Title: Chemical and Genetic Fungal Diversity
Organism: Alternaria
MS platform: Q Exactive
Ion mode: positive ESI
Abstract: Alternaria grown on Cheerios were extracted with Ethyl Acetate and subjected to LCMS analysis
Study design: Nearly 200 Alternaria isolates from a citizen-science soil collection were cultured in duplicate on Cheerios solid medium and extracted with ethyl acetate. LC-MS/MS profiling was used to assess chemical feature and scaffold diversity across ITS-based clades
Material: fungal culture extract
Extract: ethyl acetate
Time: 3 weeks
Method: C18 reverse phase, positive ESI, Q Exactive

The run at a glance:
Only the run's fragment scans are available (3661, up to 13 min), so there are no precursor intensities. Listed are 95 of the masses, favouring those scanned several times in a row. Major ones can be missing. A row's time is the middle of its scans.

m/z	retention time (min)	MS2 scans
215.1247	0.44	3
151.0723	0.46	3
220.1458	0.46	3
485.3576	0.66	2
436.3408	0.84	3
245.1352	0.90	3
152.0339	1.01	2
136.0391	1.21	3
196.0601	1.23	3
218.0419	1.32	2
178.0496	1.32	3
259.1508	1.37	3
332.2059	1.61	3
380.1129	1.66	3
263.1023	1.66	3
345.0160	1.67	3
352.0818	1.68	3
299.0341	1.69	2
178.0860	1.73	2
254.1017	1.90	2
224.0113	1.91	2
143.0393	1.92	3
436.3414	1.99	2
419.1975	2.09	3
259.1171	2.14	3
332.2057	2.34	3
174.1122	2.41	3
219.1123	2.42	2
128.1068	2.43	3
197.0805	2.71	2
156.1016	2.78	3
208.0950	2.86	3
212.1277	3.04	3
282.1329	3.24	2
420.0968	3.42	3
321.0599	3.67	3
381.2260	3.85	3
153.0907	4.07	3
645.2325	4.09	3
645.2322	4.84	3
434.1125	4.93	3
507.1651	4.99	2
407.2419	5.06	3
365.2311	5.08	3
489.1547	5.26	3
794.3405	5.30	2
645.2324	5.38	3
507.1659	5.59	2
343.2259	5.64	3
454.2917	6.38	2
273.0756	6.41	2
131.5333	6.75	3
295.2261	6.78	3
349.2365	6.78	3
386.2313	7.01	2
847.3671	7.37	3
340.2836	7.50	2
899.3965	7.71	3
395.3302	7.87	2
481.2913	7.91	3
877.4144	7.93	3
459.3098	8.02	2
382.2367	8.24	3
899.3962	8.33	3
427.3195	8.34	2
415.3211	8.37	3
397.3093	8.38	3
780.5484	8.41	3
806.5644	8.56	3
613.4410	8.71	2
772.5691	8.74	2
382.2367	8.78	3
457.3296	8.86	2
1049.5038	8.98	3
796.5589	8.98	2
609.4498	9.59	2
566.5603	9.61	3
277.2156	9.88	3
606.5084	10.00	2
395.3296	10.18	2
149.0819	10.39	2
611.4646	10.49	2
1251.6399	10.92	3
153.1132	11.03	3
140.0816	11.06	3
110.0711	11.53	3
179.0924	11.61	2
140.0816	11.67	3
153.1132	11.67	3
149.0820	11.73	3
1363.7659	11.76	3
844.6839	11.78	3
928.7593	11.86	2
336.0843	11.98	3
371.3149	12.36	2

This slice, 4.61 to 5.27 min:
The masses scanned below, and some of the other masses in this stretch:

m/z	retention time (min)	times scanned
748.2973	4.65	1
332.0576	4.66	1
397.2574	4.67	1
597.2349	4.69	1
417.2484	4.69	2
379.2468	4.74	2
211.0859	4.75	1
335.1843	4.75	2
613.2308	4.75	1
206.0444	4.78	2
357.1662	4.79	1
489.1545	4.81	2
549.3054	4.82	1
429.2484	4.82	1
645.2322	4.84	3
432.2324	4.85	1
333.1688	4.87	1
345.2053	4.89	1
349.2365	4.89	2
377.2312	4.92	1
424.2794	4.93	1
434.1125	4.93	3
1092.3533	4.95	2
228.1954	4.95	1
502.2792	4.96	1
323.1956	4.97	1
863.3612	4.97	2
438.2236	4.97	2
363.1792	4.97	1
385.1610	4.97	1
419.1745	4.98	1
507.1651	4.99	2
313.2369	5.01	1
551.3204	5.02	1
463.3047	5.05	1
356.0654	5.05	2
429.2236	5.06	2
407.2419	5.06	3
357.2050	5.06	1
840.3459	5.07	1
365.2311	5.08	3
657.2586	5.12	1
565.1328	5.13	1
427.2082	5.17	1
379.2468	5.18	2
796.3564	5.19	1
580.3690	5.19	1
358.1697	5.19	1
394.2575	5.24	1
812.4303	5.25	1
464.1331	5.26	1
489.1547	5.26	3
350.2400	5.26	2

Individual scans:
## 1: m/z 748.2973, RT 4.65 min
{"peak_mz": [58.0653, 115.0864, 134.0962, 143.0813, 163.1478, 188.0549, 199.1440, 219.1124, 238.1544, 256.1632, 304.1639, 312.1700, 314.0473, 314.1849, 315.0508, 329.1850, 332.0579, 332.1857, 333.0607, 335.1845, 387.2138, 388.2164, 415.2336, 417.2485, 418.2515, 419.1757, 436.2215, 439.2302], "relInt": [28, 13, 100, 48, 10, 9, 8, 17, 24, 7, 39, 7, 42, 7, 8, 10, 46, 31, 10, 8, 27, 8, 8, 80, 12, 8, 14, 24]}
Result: Fragments with one fitting formula: 163.1478 C12H19+, 143.0813 C6H11N2O2+, 134.0962 C9H12N+, 115.0864 C5H11N2O+, 58.0653 C3H8N+.

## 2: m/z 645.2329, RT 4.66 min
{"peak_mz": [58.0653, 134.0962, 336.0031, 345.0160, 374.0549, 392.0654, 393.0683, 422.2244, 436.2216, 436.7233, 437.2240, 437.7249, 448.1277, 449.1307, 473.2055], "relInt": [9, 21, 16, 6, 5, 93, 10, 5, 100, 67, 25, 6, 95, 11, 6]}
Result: Best ion formula, uncertain: C33H39O13+. The selected precursor is its M+2 isotope peak.

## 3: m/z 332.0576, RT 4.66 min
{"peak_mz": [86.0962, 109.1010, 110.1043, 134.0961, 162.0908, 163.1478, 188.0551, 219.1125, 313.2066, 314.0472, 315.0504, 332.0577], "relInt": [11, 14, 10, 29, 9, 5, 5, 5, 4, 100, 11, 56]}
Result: The ion is best explained as C16H14NO5S+.
Peak assignments:
- m/z 314.0472 C16H12NO4S+ loss of H2O
- m/z 332.0577 C16H14NO5S+ (precursor)

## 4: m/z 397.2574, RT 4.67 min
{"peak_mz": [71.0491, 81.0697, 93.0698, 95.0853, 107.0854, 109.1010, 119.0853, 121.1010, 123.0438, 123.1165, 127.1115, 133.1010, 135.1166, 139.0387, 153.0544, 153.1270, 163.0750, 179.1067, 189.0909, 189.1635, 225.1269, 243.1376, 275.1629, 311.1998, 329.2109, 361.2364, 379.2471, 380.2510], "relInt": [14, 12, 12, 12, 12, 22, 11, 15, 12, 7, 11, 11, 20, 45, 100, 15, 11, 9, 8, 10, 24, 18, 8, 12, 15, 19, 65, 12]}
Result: Composition C22H37O6+; not identified further. Estimated probability 0.97. Likely class: Prenol lipids.
Peak assignments:
- m/z 71.0491 C4H7O+
- m/z 81.0697 C6H9+
- m/z 93.0698 C7H9+
- m/z 95.0853 C7H11+
- m/z 107.0854 C8H11+
- m/z 109.1010 C8H13+
- m/z 119.0853 C9H11+
- m/z 121.1010 C9H13+
- m/z 123.0438 C7H7O2+
- m/z 123.1165 C9H15+
- m/z 127.1115 C8H15O+
- m/z 133.1010 C10H13+
- m/z 135.1166 C10H15+
- m/z 139.0387 C7H7O3+
- m/z 153.0544 C8H9O3+
- m/z 153.1270 C10H17O+
- m/z 163.0750 C10H11O2+
- m/z 179.1067 C11H15O2+
- m/z 189.0909 C12H13O2+
- m/z 189.1635 C14H21+
- m/z 311.1998 C21H27O2+
- m/z 329.2109 C21H29O3+
- m/z 361.2364 C22H33O4+ loss of 2 H2O
- m/z 379.2471 C22H35O5+ loss of H2O

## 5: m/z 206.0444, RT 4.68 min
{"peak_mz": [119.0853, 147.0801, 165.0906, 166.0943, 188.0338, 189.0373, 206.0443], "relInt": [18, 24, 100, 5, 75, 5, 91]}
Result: Best ion formula, uncertain: C10H8NO4+.

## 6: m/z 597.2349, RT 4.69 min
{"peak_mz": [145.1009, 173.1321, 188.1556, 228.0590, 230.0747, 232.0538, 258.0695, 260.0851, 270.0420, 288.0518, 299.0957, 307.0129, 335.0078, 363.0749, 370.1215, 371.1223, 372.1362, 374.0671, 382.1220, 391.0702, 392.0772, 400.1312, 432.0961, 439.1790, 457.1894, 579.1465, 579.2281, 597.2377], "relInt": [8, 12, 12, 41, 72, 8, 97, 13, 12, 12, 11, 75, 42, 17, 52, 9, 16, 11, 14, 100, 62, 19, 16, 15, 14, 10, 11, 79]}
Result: Fragments with one fitting formula: 173.1321 C13H17+, 145.1009 C11H13+.

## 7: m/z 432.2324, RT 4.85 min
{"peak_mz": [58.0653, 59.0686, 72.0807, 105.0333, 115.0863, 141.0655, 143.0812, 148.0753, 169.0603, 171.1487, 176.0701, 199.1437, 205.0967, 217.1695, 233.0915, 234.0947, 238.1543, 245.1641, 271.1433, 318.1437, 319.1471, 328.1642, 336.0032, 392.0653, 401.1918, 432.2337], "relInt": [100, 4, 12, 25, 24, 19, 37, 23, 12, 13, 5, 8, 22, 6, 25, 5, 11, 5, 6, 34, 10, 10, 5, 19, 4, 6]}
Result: Tentative formulas, best first: C19H34N3O8+ 0.73. Top candidate: [M+H]+ of C19H33N3O8. Under C19H34N3O8+: assigned product ions: 401.1918 C18H29N2O8+, 328.1642 C18H22N3O3+, 318.1437 C16H20N3O4+, 271.1433 C16H19N2O2+, 238.1543 C12H20N3O2+, 233.0915 C12H13N2O3+, 217.1695 C14H21N2+, 205.0967 C11H13N2O2+, 199.1437 C10H19N2O2+, 176.0701 C10H10NO2+, 171.1487 C9H19N2O+, 169.0603 C7H9N2O3+, 148.0753 C9H10NO+, 143.0812 C6H11N2O2+, 141.0655 C6H9N2O2+, 115.0863 C5H11N2O+, 105.0333 C7H5O+, 72.0807 C4H10N+, 58.0653 C3H8N+.

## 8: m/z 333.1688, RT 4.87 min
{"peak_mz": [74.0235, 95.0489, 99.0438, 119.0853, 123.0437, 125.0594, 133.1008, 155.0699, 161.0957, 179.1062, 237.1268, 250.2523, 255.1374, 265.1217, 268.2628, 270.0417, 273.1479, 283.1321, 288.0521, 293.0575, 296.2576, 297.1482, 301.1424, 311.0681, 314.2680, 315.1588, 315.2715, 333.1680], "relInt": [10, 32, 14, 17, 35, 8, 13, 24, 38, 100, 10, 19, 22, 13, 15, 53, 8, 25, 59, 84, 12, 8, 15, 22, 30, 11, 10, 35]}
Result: Composition C19H25O5+; not identified further. Estimated probability 0.91.
Peak assignments:
- m/z 95.0489 C6H7O+
- m/z 99.0438 C5H7O2+
- m/z 119.0853 C9H11+
- m/z 123.0437 C7H7O2+
- m/z 125.0594 C7H9O2+
- m/z 133.1008 C10H13+
- m/z 155.0699 C8H11O3+
- m/z 161.0957 C11H13O+
- m/z 179.1062 C11H15O2+
- m/z 237.1268 C17H17O+
- m/z 255.1374 C17H19O2+ loss of C2H6O3
- m/z 265.1217 C18H17O2+
- m/z 273.1479 C17H21O3+ loss of C2H4O2
- m/z 283.1321 C18H19O3+
- m/z 297.1482 C19H21O3+ loss of 2 H2O
- m/z 301.1424 C18H21O4+ loss of CH4O
- m/z 315.1588 C19H23O4+ loss of H2O
- m/z 333.1680 C19H25O5+ (precursor)

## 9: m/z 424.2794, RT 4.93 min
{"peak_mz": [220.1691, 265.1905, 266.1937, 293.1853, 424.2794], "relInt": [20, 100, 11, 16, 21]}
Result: Likely formula C22H37N3O5 ([M+H]+, ion C22H38N3O5+). Estimated probability 0.75.
Peak assignments:
- m/z 220.1691 C14H22NO+
- m/z 265.1905 C15H25N2O2+
- m/z 293.1853 C16H25N2O3+
- m/z 424.2794 C22H38N3O5+ (precursor)

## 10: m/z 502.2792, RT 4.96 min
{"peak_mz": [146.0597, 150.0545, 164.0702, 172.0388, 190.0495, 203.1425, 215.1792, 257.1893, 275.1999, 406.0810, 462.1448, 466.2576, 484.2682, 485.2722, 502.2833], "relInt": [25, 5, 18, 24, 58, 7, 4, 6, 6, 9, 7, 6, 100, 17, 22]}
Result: Composition C28H40NO7+; not identified further. Estimated probability 0.97.
Peak assignments:
- m/z 146.0597 C9H8NO+
- m/z 150.0545 C8H8NO2+
- m/z 164.0702 C9H10NO2+
- m/z 172.0388 C10H6NO2+
- m/z 190.0495 C10H8NO3+
- m/z 203.1425 C14H19O+
- m/z 215.1792 C16H23+
- m/z 257.1893 C18H25O+
- m/z 275.1999 C18H27O2+
- m/z 466.2576 C28H36NO5+ loss of 2 H2O
- m/z 484.2682 C28H38NO6+ loss of H2O
- m/z 502.2833 C28H40NO7+ (precursor)

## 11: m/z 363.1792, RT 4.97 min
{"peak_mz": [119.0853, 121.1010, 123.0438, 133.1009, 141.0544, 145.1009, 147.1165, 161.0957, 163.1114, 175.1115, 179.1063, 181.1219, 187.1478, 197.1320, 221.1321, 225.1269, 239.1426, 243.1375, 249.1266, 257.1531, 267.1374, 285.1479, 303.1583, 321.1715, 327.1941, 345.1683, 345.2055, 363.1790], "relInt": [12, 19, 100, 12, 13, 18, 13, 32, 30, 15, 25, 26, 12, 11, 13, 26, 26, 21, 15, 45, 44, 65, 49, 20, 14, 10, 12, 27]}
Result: Likely formula C20H26O6 ([M+H]+, ion C20H27O6+). Estimated probability 0.95.
Peak assignments:
- m/z 119.0853 C9H11+
- m/z 121.1010 C9H13+
- m/z 123.0438 C7H7O2+
- m/z 133.1009 C10H13+
- m/z 141.0544 C7H9O3+
- m/z 145.1009 C11H13+
- m/z 147.1165 C11H15+
- m/z 161.0957 C11H13O+
- m/z 163.1114 C11H15O+
- m/z 175.1115 C12H15O+
- m/z 179.1063 C11H15O2+
- m/z 181.1219 C11H17O2+
- m/z 187.1478 C14H19+
- m/z 197.1320 C15H17+
- m/z 221.1321 C17H17+
- m/z 225.1269 C16H17O+
- m/z 239.1426 C17H19O+
- m/z 243.1375 C16H19O2+
- m/z 249.1266 C18H17O+
- m/z 257.1531 C17H21O2+
- m/z 267.1374 C18H19O2+
- m/z 285.1479 C18H21O3+ loss of C2H6O3
- m/z 303.1583 C18H23O4+ loss of C2H4O2
- m/z 345.1683 C20H25O5+ loss of H2O
- m/z 363.1790 C20H27O6+ (precursor)

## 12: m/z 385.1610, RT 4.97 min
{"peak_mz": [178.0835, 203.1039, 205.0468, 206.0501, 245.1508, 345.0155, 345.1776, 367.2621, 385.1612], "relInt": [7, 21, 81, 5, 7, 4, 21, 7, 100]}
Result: Comes out with scan 11, and together they fit one molecule, C20H26O6, as [M+H]+ there and [M+Na]+ here. That would make the ion C20H26NaO6+.
Peak assignments:
- m/z 203.1039 C11H16NaO2+
- m/z 205.0468 C9H10NaO4+
- m/z 245.1508 C14H22NaO2+
- m/z 385.1612 C20H26NaO6+ (precursor)

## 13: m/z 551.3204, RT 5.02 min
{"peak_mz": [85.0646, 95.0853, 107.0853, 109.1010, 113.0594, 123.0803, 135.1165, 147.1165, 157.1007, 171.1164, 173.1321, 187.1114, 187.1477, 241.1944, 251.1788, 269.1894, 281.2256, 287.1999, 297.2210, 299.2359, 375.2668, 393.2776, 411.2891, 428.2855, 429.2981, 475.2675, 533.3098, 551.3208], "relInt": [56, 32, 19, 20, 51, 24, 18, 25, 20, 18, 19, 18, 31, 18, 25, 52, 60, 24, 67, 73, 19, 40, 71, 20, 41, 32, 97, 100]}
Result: Composition C30H47O9+; not identified further. Estimated probability 0.93.
Peak assignments:
- m/z 85.0646 C5H9O+
- m/z 95.0853 C7H11+
- m/z 107.0853 C8H11+
- m/z 109.1010 C8H13+
- m/z 113.0594 C6H9O2+
- m/z 123.0803 C8H11O+
- m/z 135.1165 C10H15+
- m/z 147.1165 C11H15+
- m/z 157.1007 C12H13+
- m/z 171.1164 C13H15+
- m/z 173.1321 C13H17+
- m/z 187.1114 C13H15O+
- m/z 187.1477 C14H19+
- m/z 241.1944 C18H25+
- m/z 251.1788 C19H23+
- m/z 269.1894 C19H25O+
- m/z 281.2256 C21H29+
- m/z 287.1999 C19H27O2+
- m/z 297.2210 C21H29O+
- m/z 299.2359 C21H31O+
- m/z 375.2668 C27H35O+
- m/z 393.2776 C27H37O2+
- m/z 411.2891 C27H39O3+
- m/z 429.2981 C27H41O4+
- m/z 475.2675 C27H39O7+ loss of C3H8O2
- m/z 533.3098 C30H45O8+ loss of H2O
- m/z 551.3208 C30H47O9+ (precursor)

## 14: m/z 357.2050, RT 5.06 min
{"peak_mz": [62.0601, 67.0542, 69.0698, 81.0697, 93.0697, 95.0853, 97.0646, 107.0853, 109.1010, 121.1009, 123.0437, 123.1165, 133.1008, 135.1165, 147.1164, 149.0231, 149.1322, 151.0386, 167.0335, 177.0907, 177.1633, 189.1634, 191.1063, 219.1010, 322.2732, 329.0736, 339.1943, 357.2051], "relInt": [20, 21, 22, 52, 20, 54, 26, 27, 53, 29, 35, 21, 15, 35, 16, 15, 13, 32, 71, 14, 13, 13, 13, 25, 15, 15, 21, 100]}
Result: Composition C22H29O4+; not identified further. Estimated probability 1.00.
Peak assignments:
- m/z 67.0542 C5H7+
- m/z 69.0698 C5H9+
- m/z 81.0697 C6H9+
- m/z 93.0697 C7H9+
- m/z 95.0853 C7H11+
- m/z 97.0646 C6H9O+
- m/z 107.0853 C8H11+
- m/z 109.1010 C8H13+
- m/z 121.1009 C9H13+
- m/z 123.0437 C7H7O2+
- m/z 123.1165 C9H15+
- m/z 133.1008 C10H13+
- m/z 135.1165 C10H15+
- m/z 147.1164 C11H15+
- m/z 149.0231 C8H5O3+
- m/z 149.1322 C11H17+
- m/z 151.0386 C8H7O3+
- m/z 167.0335 C8H7O4+
- m/z 177.0907 C11H13O2+
- m/z 177.1633 C13H21+
- m/z 189.1634 C14H21+
- m/z 191.1063 C12H15O2+
- m/z 219.1010 C13H15O3+
- m/z 339.1943 C22H27O3+ loss of H2O
- m/z 357.2051 C22H29O4+ (precursor)

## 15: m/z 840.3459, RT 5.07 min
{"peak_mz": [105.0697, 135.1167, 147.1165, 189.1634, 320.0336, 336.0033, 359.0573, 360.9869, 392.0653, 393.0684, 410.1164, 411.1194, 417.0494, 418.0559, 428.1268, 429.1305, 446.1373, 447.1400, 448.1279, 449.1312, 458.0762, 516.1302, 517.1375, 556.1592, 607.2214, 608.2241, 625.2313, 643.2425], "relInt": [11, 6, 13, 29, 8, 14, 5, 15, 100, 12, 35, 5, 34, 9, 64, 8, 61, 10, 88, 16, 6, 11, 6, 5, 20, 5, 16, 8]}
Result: Fragments with one fitting formula: 147.1165 C11H15+, 135.1167 C10H15+, 105.0697 C8H9+.

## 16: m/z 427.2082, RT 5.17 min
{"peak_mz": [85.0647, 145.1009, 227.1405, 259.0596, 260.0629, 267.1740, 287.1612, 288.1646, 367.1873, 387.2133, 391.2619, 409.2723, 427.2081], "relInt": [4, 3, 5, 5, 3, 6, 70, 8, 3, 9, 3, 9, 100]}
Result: Likely formula C23H32O6 ([M+Na]+, ion C23H32NaO6+). Estimated probability 0.93.
Peak assignments:
- m/z 85.0647 C5H9O+
- m/z 145.1009 C11H13+
- m/z 227.1405 C14H20NaO+
- m/z 259.0596 C14H11O5+
- m/z 267.1740 C19H23O+
- m/z 287.1612 C16H24NaO3+
- m/z 367.1873 C21H28NaO4+ loss of C2H4O2
- m/z 427.2081 C23H32NaO6+ (precursor)

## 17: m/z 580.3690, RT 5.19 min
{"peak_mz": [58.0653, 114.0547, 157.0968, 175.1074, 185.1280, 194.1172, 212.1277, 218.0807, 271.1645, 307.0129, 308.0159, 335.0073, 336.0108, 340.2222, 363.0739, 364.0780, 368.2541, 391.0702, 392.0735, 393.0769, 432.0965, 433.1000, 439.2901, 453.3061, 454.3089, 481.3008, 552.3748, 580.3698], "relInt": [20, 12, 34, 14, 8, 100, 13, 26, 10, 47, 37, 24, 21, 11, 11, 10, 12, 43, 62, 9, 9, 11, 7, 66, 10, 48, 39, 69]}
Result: [M+H]+ of C29H49N5O7; probably 3-Valinedestruxin B, CCC(C)C1NC(=O)C2CCCN2C(=O)C(CC(C)C)OC(=O)CCNC(=O)C(C)N(C)C(=O)C(C(C)C)NC1=O or a near isomer. Estimated probability 0.85. Likely class: Peptidomimetics.
Peak assignments:
- m/z 58.0653 C3H8N+
- m/z 114.0547 C5H8NO2+
- m/z 157.0968 C7H13N2O2+
- m/z 175.1074 C7H15N2O3+
- m/z 185.1280 C9H17N2O2+
- m/z 194.1172 C11H16NO2+
- m/z 212.1277 C11H18NO3+
- m/z 218.0807 C12H12NO3+
- m/z 271.1645 C13H23N2O4+
- m/z 340.2222 C17H30N3O4+
- m/z 368.2541 C19H34N3O4+
- m/z 439.2901 C22H39N4O5+
- m/z 453.3061 C23H41N4O5+
- m/z 481.3008 C24H41N4O6+ loss of C5H9NO
- m/z 552.3748 C28H50N5O6+ loss of CO
- m/z 580.3698 C29H50N5O7+ (precursor)
Candidates for C29H49N5O7 [M+H]+, with the chance of each:
- 7% 3-Valinedestruxin B, CCC(C)C1NC(=O)C2CCCN2C(=O)C(CC(C)C)OC(=O)CCNC(=O)C(C)N(C)C(=O)C(C(C)C)NC1=O
- 5% CCC(C)C1NC(=O)C2CCCN2C(=O)C(C(C)CC)OC(=O)CCNC(=O)C(C)N(C)C(=O)C(C(C)C)NC1=O
- 88% something else

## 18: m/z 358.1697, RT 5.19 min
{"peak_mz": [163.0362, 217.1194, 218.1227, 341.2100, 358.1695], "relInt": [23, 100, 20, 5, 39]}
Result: Best ion formula, uncertain: C19H26NaO5+. The selected precursor is its M+1 isotope peak. Estimated probability 0.56.

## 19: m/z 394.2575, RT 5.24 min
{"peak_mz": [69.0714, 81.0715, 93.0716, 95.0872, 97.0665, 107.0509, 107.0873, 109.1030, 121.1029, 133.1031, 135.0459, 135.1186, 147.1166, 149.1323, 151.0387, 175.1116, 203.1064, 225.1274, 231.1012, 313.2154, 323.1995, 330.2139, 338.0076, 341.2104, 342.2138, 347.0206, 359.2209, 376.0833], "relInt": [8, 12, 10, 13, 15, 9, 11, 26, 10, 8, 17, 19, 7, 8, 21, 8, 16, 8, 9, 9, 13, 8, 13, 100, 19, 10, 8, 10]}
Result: Best ion formula, uncertain: C22H36NO5+. This scan alone may not settle the call.

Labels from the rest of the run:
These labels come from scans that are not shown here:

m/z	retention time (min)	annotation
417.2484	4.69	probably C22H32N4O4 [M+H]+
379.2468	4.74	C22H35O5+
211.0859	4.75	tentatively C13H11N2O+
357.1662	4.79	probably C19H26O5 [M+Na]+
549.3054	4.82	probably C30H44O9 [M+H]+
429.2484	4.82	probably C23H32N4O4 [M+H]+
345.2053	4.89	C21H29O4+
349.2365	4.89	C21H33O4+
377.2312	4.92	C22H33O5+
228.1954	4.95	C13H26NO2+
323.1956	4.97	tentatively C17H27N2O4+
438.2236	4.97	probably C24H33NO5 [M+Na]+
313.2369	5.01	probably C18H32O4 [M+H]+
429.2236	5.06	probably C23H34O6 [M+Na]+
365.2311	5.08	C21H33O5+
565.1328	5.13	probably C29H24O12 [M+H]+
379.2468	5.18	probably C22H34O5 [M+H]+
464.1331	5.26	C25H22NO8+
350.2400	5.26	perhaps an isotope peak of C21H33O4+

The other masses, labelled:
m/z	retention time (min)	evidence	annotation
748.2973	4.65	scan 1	not assigned
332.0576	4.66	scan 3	C16H14NO5S+
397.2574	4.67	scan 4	C22H37O6+
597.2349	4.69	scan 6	not assigned
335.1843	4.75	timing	probably [M+H]+ of the molecule that gives 357.1662 (C19H26O5)
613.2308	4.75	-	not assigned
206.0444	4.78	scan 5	tentatively C10H8NO4+
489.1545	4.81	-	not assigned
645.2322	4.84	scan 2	perhaps an isotope peak of C33H39O13+
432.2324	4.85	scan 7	not assigned
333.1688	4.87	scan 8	C19H25O5+
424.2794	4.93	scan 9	probably C22H37N3O5 [M+H]+
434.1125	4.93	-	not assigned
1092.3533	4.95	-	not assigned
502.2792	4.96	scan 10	C28H40NO7+
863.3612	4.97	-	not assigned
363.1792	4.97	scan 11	probably C20H26O6 [M+H]+
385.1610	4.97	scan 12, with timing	probably [M+Na]+ of the molecule that gives 363.1792 (C20H26O6)
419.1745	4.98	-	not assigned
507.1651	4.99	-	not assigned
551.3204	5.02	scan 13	C30H47O9+
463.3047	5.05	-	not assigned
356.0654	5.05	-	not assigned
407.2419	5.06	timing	probably [M+H]+ of the molecule that gives 429.2236 (C23H34O6)
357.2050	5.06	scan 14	C22H29O4+
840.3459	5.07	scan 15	not assigned
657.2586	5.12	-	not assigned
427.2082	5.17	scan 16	probably C23H32O6 [M+Na]+
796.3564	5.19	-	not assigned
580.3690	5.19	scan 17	likely 3-Valinedestruxin B or an isomer, C29H49N5O7 [M+H]+
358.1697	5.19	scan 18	perhaps an isotope peak of C19H26NaO5+
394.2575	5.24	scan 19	tentatively C22H36NO5+
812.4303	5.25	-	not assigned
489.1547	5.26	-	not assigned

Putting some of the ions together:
- At 4.79 min, 2 masses probably come from one molecule, C19H26O5: 357.1662 [M+Na]+ and 335.1843 [M+H]+.
- At 4.97 min, 2 masses probably come from one molecule, C20H26O6: 363.1792 [M+H]+ and 385.1610 [M+Na]+.
- At 5.06 min, 2 masses probably come from one molecule, C23H34O6: 429.2236 [M+Na]+ and 407.2419 [M+H]+.